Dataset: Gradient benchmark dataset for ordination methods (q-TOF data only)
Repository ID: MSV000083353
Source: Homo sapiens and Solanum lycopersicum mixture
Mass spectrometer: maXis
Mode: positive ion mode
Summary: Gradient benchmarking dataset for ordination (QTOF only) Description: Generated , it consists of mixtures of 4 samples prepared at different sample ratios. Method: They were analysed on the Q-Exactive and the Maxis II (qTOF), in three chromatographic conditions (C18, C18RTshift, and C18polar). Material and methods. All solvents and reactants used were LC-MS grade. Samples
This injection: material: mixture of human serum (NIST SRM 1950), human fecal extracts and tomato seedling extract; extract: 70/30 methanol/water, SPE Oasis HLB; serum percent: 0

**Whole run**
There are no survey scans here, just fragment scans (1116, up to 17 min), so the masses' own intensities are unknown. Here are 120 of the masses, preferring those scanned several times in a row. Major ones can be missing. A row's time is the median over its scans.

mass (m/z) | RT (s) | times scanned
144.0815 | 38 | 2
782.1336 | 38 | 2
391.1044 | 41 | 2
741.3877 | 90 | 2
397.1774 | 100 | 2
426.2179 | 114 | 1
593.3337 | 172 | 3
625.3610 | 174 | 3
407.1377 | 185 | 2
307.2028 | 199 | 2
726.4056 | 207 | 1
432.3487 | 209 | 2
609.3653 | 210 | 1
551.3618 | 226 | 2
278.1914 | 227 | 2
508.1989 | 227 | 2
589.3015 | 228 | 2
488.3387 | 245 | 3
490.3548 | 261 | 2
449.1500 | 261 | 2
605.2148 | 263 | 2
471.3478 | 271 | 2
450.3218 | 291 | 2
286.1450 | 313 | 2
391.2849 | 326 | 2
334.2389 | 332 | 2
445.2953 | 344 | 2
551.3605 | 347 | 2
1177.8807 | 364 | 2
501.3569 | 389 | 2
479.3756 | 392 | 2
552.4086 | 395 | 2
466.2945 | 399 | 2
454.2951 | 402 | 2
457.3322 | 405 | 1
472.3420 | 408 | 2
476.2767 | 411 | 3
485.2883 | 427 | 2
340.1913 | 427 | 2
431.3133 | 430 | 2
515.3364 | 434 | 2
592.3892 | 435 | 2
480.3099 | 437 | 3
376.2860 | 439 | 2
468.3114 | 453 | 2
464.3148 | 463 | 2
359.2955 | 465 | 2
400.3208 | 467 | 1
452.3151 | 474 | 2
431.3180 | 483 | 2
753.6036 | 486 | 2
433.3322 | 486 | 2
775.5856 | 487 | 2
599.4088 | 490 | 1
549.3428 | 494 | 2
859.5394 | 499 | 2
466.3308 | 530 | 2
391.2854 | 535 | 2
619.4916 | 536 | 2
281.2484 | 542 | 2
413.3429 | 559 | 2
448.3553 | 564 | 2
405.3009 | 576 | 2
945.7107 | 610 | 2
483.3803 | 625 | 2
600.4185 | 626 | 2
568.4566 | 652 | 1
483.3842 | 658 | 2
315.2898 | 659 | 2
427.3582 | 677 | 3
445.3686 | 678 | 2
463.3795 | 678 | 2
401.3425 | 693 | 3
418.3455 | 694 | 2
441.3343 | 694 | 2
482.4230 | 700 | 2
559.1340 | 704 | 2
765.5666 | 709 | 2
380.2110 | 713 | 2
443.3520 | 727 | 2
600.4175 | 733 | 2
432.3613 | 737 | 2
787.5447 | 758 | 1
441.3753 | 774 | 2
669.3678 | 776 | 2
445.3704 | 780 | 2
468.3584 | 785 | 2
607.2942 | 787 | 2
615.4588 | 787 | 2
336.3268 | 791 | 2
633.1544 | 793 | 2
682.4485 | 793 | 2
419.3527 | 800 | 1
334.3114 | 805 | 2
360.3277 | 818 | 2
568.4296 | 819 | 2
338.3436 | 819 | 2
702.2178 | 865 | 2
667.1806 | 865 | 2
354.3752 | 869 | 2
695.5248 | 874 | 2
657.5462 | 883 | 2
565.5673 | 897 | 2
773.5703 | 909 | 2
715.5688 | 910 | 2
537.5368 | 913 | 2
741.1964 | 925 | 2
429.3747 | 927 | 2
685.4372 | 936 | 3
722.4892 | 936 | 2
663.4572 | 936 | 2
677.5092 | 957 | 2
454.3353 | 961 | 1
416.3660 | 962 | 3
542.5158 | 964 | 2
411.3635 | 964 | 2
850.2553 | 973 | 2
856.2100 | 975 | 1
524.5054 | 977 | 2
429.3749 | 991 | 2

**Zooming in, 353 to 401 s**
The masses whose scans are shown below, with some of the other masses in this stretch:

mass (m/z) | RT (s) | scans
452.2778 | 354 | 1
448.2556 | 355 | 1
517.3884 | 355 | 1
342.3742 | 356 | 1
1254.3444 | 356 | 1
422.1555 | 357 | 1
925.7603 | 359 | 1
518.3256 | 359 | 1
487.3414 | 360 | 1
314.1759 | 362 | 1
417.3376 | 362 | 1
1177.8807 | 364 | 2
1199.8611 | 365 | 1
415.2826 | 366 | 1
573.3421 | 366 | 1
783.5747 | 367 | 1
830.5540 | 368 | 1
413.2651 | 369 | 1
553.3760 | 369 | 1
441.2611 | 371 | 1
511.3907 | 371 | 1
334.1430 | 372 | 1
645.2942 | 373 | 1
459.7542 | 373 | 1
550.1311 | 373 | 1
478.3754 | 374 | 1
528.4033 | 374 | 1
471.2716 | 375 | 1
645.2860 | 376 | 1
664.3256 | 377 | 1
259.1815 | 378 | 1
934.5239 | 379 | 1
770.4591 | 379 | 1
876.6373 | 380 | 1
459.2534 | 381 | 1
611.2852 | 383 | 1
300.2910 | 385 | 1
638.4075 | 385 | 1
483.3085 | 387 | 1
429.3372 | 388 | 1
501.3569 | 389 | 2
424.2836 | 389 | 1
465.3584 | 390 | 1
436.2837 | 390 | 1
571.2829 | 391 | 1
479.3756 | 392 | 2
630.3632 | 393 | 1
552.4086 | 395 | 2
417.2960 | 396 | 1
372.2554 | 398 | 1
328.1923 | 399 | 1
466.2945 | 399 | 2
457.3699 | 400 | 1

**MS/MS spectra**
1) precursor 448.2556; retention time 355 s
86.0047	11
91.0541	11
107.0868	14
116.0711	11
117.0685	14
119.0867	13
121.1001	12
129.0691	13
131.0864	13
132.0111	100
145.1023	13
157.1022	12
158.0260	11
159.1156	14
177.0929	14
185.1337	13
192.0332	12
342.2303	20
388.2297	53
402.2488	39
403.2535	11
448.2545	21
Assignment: Mass differences fit CH2O2 to 402.2488. Low-mass fragments fit 157.1022 C12H13+, 145.1023 C11H13+, 131.0864 C10H11+, 116.0711 C5H10NO2+, 91.0541 C7H7+. Formula: undetermined. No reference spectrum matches.

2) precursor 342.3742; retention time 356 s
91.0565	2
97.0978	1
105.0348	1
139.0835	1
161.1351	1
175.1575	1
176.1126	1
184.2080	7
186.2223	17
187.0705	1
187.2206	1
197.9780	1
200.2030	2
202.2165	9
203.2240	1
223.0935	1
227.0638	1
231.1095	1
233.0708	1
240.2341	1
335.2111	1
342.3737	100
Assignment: Ion C22H48NO+, likely [M]+ of C22H48NO; structure open. This scan alone may not settle the call.
Annotated peaks: 186.2223: C12H28N+ (C10H20O lost); 202.2165: C12H28NO+ (C10H20 lost); 342.3737: precursor
Structure candidates for C22H48NO [M]+, most likely first: CCCCCCCCCC[N+](C)(C)CCCCCCCCCCO (in silico): 0.16; decyl-(2-hydroxydecyl)-dimethylazanium, CCCCCCCCCC[N+](C)(C)CC(O)CCCCCCCC: 0.05; none of these: 0.79

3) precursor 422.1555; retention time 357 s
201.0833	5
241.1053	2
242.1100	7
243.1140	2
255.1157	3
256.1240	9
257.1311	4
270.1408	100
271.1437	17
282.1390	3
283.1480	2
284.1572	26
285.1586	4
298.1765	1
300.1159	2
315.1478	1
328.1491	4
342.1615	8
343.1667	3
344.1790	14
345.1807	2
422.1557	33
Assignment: [M+H]+ of C20H24FN3O4S; a weak lead is CC(C)c1nc(N(C)S(C)(=O)=O)nc(-c2ccc(F)cc2)c1C=CC1OCCO1 or something close to it.
Annotated peaks: 201.0833: C12H10FN2+; 242.1100: C14H13FN3+ (C6H12O4S lost); 256.1240: C15H15FN3+ (C5H10O4S lost); 270.1408: C16H17FN3+ (C4H8O4S lost); 284.1572: C17H19FN3+ (C3H6O4S lost); 342.1615: C19H21FN3O2+ (CH4O2S lost); 344.1790: C19H23FN3O2+ (CH2O2S lost); 422.1557: precursor

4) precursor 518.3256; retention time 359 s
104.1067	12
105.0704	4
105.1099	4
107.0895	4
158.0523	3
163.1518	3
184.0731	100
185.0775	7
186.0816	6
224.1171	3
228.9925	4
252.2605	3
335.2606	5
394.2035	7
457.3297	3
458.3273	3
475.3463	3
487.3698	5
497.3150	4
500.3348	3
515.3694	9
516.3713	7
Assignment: [M+H]+ of LPC 18:3, C26H48NO7P (rule-based lipid annotation).
Annotated peaks: 104.1067: C5H14NO+; 184.0731: C5H15NO4P+

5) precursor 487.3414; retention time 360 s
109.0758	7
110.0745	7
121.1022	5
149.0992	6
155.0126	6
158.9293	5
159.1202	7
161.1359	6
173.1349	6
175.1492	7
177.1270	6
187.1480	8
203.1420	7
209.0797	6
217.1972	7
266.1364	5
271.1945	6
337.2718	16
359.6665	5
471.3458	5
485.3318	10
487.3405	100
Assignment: Ion formula probably C30H47O5+.

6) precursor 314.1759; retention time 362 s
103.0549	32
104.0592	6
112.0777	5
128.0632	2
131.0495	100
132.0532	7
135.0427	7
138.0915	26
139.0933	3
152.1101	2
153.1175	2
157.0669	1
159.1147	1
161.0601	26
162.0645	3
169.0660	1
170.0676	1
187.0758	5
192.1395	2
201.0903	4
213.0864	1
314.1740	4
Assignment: Ion formula C19H24NO3+; adduct and structure open. Likely class: Benzodioxoles.
Annotated peaks: 103.0549: C8H7+; 131.0495: C9H7O+ (C10H17NO2 lost); 138.0915: C8H12NO+ (C11H12O2 lost); 161.0601: C10H9O2+ (C9H15NO lost); 187.0758: C12H11O2+ (C7H13NO lost); 314.1740: precursor

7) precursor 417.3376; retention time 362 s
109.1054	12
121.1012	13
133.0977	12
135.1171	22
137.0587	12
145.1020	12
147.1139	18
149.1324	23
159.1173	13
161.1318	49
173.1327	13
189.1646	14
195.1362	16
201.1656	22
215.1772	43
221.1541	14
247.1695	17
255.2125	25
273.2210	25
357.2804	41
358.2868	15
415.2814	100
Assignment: Ion formula probably C27H45O3+.
Annotated peaks: 121.1012: C9H13+; 135.1171: C10H15+; 145.1020: C11H13+; 149.1324: C11H17+; 159.1173: C12H15+; 161.1318: C12H17+; 173.1327: C13H17+; 189.1646: C14H21+; 221.1541: C14H21O2+ (C13H24O lost); 247.1695: C16H23O2+ (C11H22O lost); 255.2125: C19H27+ (C8H18O3 lost); 273.2210: C19H29O+ (C8H16O2 lost); 357.2804: C24H37O2+ (C3H8O lost); 358.2868: C24H38O2+•

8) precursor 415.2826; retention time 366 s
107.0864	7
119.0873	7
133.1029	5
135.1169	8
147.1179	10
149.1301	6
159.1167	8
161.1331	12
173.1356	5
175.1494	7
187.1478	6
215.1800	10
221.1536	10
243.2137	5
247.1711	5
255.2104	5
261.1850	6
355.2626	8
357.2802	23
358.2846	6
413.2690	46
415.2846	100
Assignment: Ion formula C24H40NaO4+; adduct and structure open. Likely class: Steroids and steroid derivatives.
Annotated peaks: 107.0864: C8H11+; 135.1169: C10H15+; 147.1179: C11H15+; 159.1167: C12H15+; 161.1331: C12H17+; 175.1494: C13H19+; 187.1478: C14H19+; 215.1800: C16H23+; 221.1536: C14H21O2+ (C10H19NaO2 lost); 247.1711: C16H23O2+ (C8H17NaO2 lost); 255.2104: C19H27+; 261.1850: C17H25O2+ (C7H15NaO2 lost); 357.2802: C24H37O2+; 415.2846: precursor

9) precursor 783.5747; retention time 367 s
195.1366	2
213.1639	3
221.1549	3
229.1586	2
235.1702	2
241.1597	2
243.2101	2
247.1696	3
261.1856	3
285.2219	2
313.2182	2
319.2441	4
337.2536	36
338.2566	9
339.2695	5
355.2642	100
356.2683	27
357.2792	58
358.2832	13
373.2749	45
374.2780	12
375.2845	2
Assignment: [M+H]+ of C48H78O8; a weak lead is CC(CCC(=O)O)C1CCC2C3C(O)CC4CC(OC(=O)CCC(C)C5CCC6C7C(O)CC8CC(O)CCC8(C)C7CC(O)C56C)CCC4(C)C3CCC12C or something close to it.
Annotated peaks: 337.2536: C24H33O+; 339.2695: C24H35O+; 355.2642: C24H35O2+; 357.2792: C24H37O2+; 373.2749: C24H37O3+
Structure candidates for C48H78O8 [M+H]+, most likely first: CC(CCC(=O)O)C1CCC2C3C(O)CC4CC(OC(=O)CCC(C)C5CCC6C7C(O)CC8CC(O)CCC8(C)C7CC(O)C56C)CCC4(C)C3CCC12C: 0.33; CC(CCC(=O)OC1CCC2(C)C(C1)CC(O)C1C2CC(O)C2(C)C(C(C)CCC(=O)O)CCC12)C1CCC2C3CCC4CC(O)CCC4(C)C3CC(O)C12C: 0.10; CC(CCC(=O)OC1CCC2(C)C(C1)CC(O)C1C2CC(O)C2(C)C(C(C)CCC(=O)O)CCC12)C1CCC2C3C(O)CC4CC(O)CCC4(C)C3CCC12C: 0.07; none of these: 0.50

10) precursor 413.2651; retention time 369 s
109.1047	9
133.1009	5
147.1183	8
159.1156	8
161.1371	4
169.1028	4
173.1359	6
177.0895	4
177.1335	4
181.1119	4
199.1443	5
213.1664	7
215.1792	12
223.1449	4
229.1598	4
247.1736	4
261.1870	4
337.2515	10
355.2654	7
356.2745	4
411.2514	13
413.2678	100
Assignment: Ion formula C24H38NaO4+; adduct and structure open. This scan alone may not settle the call.

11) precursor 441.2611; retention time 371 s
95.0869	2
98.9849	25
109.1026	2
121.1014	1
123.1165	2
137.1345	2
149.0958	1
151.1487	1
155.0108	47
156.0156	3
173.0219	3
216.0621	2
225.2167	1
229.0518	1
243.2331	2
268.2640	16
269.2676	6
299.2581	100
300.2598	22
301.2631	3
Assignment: Ion formula probably C20H42O8P+. This scan alone may not settle the call.
Annotated peaks: 98.9849: H4O4P+; 155.0108: C3H8O5P+; 299.2581: C18H35O3+ (C2H7O5P lost)
Structure candidates for C20H41O8P [M+H]+, most likely first: CCCCCCCCCCCCCC(=O)OCC(O)COP(=O)(O)OCC(C)O: 0.14; CCCCCCCCCCCCCCCC(=O)OC(COCO)COP(=O)(O)O: 0.08; [(2R)-2-hydroperoxy-3-phosphonooxypropyl] heptadecanoate, CCCCCCCCCCCCCCCCC(=O)OCC(COP(=O)(O)O)OO: 0.08; none of these: 0.70

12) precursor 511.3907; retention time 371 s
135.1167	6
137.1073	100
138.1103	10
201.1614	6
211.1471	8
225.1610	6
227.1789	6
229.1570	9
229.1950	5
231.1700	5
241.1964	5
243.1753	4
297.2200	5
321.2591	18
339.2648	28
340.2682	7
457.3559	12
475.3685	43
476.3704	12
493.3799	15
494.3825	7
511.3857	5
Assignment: [M+H]+ of C32H50N2O3; a weak lead is CC(CCC(=O)NCCNc1ccccc1)C1CCC2C3CCC4CC(O)CCC4(C)C3CC(O)C12C or something close to it. Likely class: Steroids and steroid derivatives.
Annotated peaks: 135.1167: C10H15+; 137.1073: C8H13N2+; 225.1610: C12H21N2O2+; 227.1789: C17H23+; 229.1950: C17H25+; 231.1700: C11H23N2O3+; 241.1964: C18H25+; 243.1753: C17H23O+; 297.2200: C21H29O+; 321.2591: C24H33+ (C8H18N2O3 lost); 339.2648: C19H35N2O3+ (C13H16 lost); 475.3685: C32H47N2O+ (2 H2O lost); 493.3799: C32H49N2O2+ (H2O lost); 511.3857: precursor

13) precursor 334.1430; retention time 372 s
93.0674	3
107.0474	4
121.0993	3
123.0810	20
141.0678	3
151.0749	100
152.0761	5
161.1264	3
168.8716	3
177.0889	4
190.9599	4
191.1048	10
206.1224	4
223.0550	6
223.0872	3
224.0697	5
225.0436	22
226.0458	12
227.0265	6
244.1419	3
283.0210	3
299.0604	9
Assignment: Ion formula probably C19H21NNaO3+. This ion alone may not settle the call.
Annotated peaks: 123.0810: C8H11O+; 151.0749: C9H11O2+ (C10H10NNaO lost); 177.0889: C9H14NaO2+ (C10H7NO lost); 191.1048: C10H16NaO2+ (C9H5NO lost)

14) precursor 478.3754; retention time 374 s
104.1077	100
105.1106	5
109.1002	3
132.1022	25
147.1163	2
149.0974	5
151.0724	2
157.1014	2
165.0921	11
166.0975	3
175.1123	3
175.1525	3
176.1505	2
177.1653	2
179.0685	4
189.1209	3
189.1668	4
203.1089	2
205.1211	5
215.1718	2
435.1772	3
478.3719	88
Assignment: Low-mass fragments fit 165.0921 C10H13O2+, 104.1077 C5H14NO+. Formula: undetermined. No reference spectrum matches.

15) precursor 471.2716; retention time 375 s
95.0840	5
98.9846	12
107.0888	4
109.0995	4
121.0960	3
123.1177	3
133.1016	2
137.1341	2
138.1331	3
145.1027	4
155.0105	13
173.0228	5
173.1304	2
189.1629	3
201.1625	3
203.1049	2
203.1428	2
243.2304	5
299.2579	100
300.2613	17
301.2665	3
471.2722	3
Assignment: Lipid LPG 15:0 (C21H43O9P, [M+H]+); chains and positions are not fixed.
Annotated peaks: 98.9846: H4O4P+; 155.0105: C3H8O5P+; 299.2579: C18H35O3+ (C3H9O6P lost); 471.2722: precursor

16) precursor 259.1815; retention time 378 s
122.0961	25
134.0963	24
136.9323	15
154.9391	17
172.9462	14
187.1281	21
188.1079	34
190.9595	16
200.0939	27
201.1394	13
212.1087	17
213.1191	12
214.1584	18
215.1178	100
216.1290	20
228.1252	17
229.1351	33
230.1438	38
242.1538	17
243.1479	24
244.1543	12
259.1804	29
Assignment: Mass differences fit NH3 to 242.1538. Low-mass fragments fit 134.0963 C9H12N+, 122.0961 C8H12N+. Formula: undetermined. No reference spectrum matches.

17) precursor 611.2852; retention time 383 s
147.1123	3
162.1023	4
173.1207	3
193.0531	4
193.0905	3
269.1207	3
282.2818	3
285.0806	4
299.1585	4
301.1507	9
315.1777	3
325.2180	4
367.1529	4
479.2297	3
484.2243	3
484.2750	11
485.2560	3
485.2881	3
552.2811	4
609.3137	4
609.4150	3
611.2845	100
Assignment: Low-mass fragments fit 162.1023 C9H12N3+, 147.1123 C6H15N2O2+. Formula: undetermined. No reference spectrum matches.

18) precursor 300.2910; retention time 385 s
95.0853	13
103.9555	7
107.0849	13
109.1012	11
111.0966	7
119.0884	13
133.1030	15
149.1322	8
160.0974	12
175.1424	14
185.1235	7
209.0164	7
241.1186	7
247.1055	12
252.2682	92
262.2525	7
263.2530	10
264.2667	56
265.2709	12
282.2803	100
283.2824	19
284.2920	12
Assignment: Tentatively the lipid SPB 18:1;O2 (C18H37NO2, [M+H]+).
Annotated peaks: 95.0853: C7H11+; 107.0849: C8H11+; 109.1012: C8H13+; 149.1322: C11H17+; 252.2682: C17H34N+ (CH4O2 lost); 282.2803: C18H36NO+ (H2O lost)

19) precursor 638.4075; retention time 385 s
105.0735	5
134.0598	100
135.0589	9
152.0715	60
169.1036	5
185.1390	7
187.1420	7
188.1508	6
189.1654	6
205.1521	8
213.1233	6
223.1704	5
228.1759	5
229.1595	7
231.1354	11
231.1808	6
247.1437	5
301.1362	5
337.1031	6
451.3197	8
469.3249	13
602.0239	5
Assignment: Ion formula probably C38H56NO7+.
Annotated peaks: 134.0598: C8H8NO+; 152.0715: C8H10NO2+; 223.1704: C14H23O2+; 228.1759: C16H22N+; 229.1595: C16H21O+; 451.3197: C30H43O3+ (C8H13NO4 lost)
Structure candidates for C38H55NO7 [M+H]+, most likely first: CNc1ccccc1C(=O)OC1CC2(C)C(O)CC3(C)C(C(=O)CC4C5(C)CCC(O)C(C)(CO)C5CCC43C)C2CC1(C)C=O: 0.20; CNc1ccccc1C(=O)OC1CC2(C)C(O)CC3(C)C4(C)CCC5C(C)(CO)C(O)CCC5(C)C4CC4OC43C2CC1(C)C=O: 0.04; none of these: 0.76

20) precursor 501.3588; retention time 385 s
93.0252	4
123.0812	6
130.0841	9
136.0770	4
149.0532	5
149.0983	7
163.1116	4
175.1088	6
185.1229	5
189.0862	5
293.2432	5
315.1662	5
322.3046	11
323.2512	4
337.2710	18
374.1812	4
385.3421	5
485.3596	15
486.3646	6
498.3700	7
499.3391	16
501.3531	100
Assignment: Low-mass fragments fit 123.0812 C8H11O+. Formula: undetermined. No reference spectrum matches.

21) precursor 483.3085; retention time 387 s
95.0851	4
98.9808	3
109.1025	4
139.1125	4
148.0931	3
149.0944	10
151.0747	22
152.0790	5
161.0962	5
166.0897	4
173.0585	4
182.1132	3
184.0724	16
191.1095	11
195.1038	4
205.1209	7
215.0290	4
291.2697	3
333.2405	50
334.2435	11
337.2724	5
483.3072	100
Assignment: Low-mass fragments fit 139.1125 C9H15O+, 95.0851 C7H11+. Formula: undetermined. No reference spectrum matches.

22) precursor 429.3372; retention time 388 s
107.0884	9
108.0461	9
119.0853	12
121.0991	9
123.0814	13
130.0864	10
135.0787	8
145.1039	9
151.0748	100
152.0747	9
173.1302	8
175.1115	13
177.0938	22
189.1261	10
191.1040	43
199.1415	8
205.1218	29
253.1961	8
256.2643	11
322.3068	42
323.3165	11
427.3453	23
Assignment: Ion formula C28H45O3+; adduct and structure open.
Annotated peaks: 119.0853: C9H11+; 123.0814: C8H11O+; 151.0748: C9H11O2+; 175.1115: C12H15O+; 205.1218: C13H17O2+; 253.1961: C19H25+ (C9H20O3 lost)

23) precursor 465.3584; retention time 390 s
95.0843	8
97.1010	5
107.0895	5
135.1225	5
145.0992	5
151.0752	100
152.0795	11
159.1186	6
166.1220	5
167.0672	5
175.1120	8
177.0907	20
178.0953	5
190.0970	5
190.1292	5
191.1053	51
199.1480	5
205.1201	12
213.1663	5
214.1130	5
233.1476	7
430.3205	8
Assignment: Ion formula probably C28H49O5+.
Annotated peaks: 97.1010: C7H13+; 151.0752: C9H11O2+; 175.1120: C12H15O+; 177.0907: C11H13O2+; 199.1480: C15H19+

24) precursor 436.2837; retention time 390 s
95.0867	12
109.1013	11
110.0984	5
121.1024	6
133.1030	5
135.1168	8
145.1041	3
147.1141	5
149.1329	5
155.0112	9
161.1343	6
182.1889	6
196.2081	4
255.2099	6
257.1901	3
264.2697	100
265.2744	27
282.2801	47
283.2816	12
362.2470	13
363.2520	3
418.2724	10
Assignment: Ion formula probably C21H43NO6P+.
Annotated peaks: 95.0867: C7H11+; 109.1013: C8H13+; 135.1168: C10H15+; 149.1329: C11H17+; 155.0112: C3H8O5P+; 255.2099: C19H27+; 264.2697: C18H34N+ (C3H9O6P lost); 282.2801: C18H36NO+ (C3H7O5P lost); 362.2470: C18H37NO4P+ (C3H6O2 lost); 418.2724: C21H41NO5P+ (H2O lost)

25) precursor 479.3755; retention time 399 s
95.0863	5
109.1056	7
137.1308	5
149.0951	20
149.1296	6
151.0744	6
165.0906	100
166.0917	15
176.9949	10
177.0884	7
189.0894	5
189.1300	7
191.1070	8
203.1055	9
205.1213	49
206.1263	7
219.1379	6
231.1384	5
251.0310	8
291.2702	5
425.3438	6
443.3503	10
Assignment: Ion C29H51O5+, likely [M+H]+ of C29H50O5; structure open. This scan alone may not settle the call.
Annotated peaks: 95.0863: C7H11+; 165.0906: C10H13O2+; 191.1070: C12H15O2+; 219.1379: C14H19O2+; 231.1384: C15H19O2+; 291.2702: C20H35O+ (C9H16O4 lost); 425.3438: C29H45O2+ (3 H2O lost); 443.3503: C29H47O3+ (2 H2O lost)
Structure candidates for C29H50O5 [M+H]+, most likely first: Cc1c(C)c2c(c(C)c1O)CCC(C)(CCCC(C)CCCC(C)(O)CCC(O)C(C)(C)O)O2: 0.15; Cc1c(C)c2c(c(C)c1O)CCC(C)(CCCC(CO)CCCC(CO)CCCC(C)CO)O2: 0.06; CCC(O)C(O)CCC(C)(O)CCCC(C)CCCC1(C)CCc2c(C)c(O)c(C)c(C)c2O1: 0.03; none of these: 0.76

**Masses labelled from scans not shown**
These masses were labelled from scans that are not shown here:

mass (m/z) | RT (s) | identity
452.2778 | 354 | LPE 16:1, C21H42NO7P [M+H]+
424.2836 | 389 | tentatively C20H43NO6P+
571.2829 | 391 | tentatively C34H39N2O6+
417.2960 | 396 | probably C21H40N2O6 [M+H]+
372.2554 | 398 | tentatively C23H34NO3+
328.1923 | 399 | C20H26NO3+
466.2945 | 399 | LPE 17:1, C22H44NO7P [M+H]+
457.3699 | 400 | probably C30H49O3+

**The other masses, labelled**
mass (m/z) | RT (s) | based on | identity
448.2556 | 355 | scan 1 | unknown
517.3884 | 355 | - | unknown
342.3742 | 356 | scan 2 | probably C22H48NO [M]+
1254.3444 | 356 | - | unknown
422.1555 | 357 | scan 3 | tentatively CC(C)c1nc(N(C)S(C)(=O)=O)nc(-c2ccc(F)cc2)c1C=CC1OCCO1 or an isomer, C20H24FN3O4S [M+H]+
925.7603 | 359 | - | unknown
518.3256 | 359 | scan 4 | LPC 18:3, C26H48NO7P [M+H]+
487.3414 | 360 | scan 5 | tentatively C30H47O5+
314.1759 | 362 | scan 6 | C19H24NO3+
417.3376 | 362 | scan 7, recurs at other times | tentatively C27H45O3+ (perhaps background, or a peak's tail)
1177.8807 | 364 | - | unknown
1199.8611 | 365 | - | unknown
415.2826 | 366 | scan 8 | C24H40NaO4+
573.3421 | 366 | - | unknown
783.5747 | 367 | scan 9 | tentatively CC(CCC(=O)O)C1CCC2C3C(O)CC4CC(OC(=O)CCC(C)C5CCC6C7C(O)CC8CC(O)CCC8(C)C7CC(O)C56C)CCC4(C)C3CCC12C or an isomer, C48H78O8 [M+H]+
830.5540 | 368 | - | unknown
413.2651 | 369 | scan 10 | probably C24H38NaO4+
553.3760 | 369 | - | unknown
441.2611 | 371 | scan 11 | tentatively C20H42O8P+
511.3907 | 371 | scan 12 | tentatively CC(CCC(=O)NCCNc1ccccc1)C1CCC2C3CCC4CC(O)CCC4(C)C3CC(O)C12C or an isomer, C32H50N2O3 [M+H]+
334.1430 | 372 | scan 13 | tentatively C19H21NNaO3+
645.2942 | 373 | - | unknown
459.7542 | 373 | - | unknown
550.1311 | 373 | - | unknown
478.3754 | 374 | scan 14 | unknown
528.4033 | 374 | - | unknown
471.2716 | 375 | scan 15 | LPG 15:0, C21H43O9P [M+H]+
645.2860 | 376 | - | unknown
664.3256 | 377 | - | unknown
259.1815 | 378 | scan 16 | unknown
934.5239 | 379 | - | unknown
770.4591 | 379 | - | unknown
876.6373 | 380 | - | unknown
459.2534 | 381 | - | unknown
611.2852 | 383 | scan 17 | unknown
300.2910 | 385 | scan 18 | tentatively SPB 18:1;O2, C18H37NO2 [M+H]+
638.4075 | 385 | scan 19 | tentatively C38H56NO7+
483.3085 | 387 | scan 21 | unknown
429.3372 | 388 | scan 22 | C28H45O3+
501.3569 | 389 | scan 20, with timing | probably [M+Na]+ of the molecule that gives 479.3756 (C29H50O5)
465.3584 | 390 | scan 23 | tentatively C28H49O5+
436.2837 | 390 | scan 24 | tentatively C21H43NO6P+
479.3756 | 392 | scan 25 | probably C29H50O5 [M+H]+
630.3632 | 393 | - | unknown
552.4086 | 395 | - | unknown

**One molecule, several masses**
- At 392 s, 2 masses probably come from one molecule, C29H50O5: 479.3756 [M+H]+ and 501.3569 [M+Na]+.